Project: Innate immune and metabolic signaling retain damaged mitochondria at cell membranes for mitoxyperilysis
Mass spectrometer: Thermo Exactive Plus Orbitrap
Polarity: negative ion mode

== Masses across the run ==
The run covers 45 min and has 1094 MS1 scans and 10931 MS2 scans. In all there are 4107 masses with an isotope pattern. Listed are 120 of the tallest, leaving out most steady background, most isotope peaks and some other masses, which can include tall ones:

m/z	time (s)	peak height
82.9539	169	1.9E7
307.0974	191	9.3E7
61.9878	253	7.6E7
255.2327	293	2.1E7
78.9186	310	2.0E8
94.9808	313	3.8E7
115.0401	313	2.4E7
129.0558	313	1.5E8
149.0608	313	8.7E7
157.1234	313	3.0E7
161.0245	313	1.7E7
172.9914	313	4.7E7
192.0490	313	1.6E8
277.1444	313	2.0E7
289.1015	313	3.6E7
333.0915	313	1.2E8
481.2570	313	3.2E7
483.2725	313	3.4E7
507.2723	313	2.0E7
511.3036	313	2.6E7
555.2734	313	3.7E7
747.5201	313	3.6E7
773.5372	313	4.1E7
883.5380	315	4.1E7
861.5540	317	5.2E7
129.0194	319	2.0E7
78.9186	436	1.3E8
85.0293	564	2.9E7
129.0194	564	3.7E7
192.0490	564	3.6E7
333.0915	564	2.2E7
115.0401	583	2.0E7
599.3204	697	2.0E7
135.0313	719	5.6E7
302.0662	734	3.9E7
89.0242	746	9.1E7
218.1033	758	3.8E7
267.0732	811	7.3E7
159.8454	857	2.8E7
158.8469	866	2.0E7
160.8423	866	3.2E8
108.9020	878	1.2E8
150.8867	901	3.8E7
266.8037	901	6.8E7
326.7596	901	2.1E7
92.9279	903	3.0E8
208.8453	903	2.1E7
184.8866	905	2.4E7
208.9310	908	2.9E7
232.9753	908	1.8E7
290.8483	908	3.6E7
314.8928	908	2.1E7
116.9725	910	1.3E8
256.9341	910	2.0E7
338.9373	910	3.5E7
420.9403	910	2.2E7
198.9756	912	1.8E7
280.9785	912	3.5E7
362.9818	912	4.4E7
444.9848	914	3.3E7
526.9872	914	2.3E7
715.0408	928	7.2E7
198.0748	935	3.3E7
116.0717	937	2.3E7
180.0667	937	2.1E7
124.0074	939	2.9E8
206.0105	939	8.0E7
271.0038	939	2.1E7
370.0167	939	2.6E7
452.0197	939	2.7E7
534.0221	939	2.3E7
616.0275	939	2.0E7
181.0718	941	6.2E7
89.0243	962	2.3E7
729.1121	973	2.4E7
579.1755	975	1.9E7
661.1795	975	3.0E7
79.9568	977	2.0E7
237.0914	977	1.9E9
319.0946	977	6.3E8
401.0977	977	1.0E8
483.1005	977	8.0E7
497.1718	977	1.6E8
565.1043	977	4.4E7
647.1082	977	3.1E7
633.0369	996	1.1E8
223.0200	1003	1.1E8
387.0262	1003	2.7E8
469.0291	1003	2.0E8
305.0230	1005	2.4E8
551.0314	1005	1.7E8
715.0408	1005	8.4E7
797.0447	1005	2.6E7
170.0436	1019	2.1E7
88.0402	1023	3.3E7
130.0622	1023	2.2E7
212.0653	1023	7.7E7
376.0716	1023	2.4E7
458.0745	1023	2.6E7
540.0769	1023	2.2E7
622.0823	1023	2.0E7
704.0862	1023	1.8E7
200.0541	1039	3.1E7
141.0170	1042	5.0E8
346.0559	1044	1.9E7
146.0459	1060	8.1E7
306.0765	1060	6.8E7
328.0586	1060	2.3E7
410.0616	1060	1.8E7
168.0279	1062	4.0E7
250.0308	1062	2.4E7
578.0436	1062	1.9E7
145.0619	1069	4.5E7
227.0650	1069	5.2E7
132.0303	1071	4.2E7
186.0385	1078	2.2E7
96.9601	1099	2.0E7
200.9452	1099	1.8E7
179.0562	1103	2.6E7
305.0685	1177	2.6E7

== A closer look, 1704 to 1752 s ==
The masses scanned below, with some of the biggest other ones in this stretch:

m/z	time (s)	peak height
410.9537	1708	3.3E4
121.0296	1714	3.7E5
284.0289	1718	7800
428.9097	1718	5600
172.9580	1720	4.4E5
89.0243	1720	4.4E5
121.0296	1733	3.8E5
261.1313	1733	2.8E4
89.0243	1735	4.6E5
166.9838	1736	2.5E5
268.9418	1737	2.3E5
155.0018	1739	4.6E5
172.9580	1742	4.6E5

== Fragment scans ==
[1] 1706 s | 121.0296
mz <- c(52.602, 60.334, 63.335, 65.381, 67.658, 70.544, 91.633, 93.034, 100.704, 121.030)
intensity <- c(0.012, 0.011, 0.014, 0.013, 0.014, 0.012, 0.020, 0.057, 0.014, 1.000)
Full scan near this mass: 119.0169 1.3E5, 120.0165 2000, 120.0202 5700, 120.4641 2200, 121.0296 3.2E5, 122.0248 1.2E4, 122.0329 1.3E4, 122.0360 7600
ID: The ion is C7H5O2-. A better scan would help confirm this.

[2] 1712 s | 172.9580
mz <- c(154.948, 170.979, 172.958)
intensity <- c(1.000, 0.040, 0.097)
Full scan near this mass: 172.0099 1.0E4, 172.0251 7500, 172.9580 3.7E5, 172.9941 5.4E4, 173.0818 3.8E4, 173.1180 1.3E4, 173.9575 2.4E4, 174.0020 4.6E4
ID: Reads as inorganic or metal-containing ion. Estimated probability 0.80.

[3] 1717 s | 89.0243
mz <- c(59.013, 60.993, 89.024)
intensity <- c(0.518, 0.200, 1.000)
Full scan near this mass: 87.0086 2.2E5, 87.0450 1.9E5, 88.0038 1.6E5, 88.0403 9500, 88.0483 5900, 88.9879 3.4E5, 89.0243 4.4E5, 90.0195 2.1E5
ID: C3H5O3-; most likely C3H6O3 as [M-H]-. No structure assigned. A better scan would help confirm this. Estimated probability 0.83.
Assigned peaks: 89.024 C3H5O3- precursor; 60.993 CHO3- loss of C2H4; 59.013 C2H3O2- loss of CH2O
Ranked candidates for C3H6O3 [M-H]-: 3-hydroxypropionic acid, O=C(O)CCO, p=44%; Dihydroxyacetone, O=C(CO)CO, p=12%; oxetane-2,2-diol, OC1(O)CCO1, p=3%; other, p=41%

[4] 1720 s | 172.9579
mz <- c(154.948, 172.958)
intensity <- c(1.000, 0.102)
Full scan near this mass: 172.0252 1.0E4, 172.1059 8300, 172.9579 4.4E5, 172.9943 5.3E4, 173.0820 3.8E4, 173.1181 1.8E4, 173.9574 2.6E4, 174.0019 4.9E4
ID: Reads as inorganic or metal-containing ion. Estimated probability 0.80.

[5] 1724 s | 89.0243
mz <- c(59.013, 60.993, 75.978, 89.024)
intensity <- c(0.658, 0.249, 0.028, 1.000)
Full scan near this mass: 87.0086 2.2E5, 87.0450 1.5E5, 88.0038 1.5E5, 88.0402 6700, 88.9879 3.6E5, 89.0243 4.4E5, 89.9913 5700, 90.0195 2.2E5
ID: C3H5O3-; most likely C3H6O3 as [M-H]-. No structure assigned. A better scan would help confirm this. Estimated probability 0.83.
Assigned peaks: 89.024 C3H5O3- precursor; 60.993 CHO3- loss of C2H4; 59.013 C2H3O2- loss of CH2O
Ranked candidates for C3H6O3 [M-H]-: 3-hydroxypropionic acid, O=C(O)CCO, p=44%; Dihydroxyacetone, O=C(CO)CO, p=12%; oxetane-2,2-diol, OC1(O)CCO1, p=3%; other, p=41%

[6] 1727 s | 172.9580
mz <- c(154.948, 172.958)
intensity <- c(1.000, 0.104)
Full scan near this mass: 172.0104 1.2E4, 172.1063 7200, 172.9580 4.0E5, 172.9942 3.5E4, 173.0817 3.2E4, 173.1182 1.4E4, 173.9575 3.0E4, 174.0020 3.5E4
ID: Reads as inorganic or metal-containing ion. Estimated probability 0.80.

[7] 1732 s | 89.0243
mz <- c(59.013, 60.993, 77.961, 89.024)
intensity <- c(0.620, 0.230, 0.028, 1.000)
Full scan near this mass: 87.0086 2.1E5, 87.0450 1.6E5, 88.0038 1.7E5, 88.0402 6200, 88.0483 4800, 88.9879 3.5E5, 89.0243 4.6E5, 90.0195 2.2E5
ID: Best ion formula, uncertain: C3H5O3-. Estimated probability 0.54.
Assigned peaks: 89.024 C3H5O3- precursor; 60.993 CHO3- loss of C2H4; 59.013 C2H3O2- loss of CH2O

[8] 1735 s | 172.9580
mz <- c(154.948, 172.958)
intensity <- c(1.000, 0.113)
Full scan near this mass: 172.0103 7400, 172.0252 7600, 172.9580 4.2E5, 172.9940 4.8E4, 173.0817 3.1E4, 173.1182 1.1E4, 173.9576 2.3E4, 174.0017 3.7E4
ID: Reads as inorganic or metal-containing ion. Estimated probability 0.80.

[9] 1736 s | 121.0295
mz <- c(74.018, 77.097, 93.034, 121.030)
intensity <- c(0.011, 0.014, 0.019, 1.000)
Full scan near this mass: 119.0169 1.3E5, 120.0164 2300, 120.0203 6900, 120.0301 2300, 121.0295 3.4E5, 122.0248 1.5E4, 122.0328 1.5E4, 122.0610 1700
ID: The ion is C7H5O2-.

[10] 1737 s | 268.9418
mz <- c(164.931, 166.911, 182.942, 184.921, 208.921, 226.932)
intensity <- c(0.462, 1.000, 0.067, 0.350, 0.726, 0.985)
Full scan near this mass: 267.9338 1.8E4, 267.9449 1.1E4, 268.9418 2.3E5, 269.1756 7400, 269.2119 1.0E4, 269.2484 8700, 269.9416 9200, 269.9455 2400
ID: Reads as inorganic or metal-containing ion. Estimated probability 0.80.

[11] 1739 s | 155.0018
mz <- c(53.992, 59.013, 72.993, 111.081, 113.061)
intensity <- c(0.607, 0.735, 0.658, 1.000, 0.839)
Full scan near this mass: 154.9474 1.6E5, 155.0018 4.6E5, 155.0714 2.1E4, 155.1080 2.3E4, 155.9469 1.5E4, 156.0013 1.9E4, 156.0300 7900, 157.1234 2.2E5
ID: Best ion formula, uncertain: C3H7O5S-. A better scan would help confirm this.

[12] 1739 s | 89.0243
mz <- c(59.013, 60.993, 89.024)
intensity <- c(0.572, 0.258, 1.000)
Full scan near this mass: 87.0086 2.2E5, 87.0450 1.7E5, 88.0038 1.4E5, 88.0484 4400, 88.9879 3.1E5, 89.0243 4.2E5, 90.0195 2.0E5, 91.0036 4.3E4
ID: C3H5O3-; most likely C3H6O3 as [M-H]-. No structure assigned. Estimated probability 0.89.
Assigned peaks: 89.024 C3H5O3- precursor; 60.993 CHO3- loss of C2H4; 59.013 C2H3O2- loss of CH2O
Ranked candidates for C3H6O3 [M-H]-: 3-hydroxypropionic acid, O=C(O)CCO, p=49%; Dihydroxyacetone, O=C(CO)CO, p=14%; oxetane-2,2-diol, OC1(O)CCO1, p=3%; other, p=34%

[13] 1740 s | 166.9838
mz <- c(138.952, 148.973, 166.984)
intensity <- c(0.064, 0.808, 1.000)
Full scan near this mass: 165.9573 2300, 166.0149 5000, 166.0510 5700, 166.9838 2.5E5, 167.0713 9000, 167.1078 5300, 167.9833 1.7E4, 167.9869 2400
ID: Probably not a sample metabolite as such: iron adduct ion, FeC3H11O2S-. Estimated probability 0.82.

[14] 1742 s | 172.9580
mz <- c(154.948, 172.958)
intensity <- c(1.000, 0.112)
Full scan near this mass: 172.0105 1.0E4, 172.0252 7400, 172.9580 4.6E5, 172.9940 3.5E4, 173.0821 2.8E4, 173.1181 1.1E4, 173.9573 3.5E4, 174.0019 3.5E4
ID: Reads as inorganic or metal-containing ion. Estimated probability 0.80.

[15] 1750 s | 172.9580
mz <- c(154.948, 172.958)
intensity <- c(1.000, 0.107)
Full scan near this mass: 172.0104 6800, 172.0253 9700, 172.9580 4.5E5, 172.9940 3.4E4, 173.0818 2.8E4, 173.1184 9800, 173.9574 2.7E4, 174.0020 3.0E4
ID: Reads as inorganic or metal-containing ion. Estimated probability 0.80.

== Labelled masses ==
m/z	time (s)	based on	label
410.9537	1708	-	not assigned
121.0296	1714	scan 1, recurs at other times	probably C7H5O2- (perhaps background, or a peak's tail)
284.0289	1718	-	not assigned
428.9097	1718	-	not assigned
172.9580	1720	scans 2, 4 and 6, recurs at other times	probably an inorganic or metal-containing ion (perhaps background, or a peak's tail)
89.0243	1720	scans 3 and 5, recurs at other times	probably C3H6O3 [M-H]- (perhaps background, or a peak's tail)
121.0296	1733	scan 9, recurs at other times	probably C7H5O2- (perhaps background, or a peak's tail)
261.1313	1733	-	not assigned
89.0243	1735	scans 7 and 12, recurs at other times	probably C3H6O3 [M-H]- (perhaps background, or a peak's tail)
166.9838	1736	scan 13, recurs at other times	probably an iron adduct ion (perhaps background, or a peak's tail)
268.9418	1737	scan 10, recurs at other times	probably an inorganic or metal-containing ion (perhaps background, or a peak's tail)
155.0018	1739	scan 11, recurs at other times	tentatively C3H7O5S- (perhaps background, or a peak's tail)
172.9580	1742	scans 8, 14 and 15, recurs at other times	probably an inorganic or metal-containing ion (perhaps background, or a peak's tail)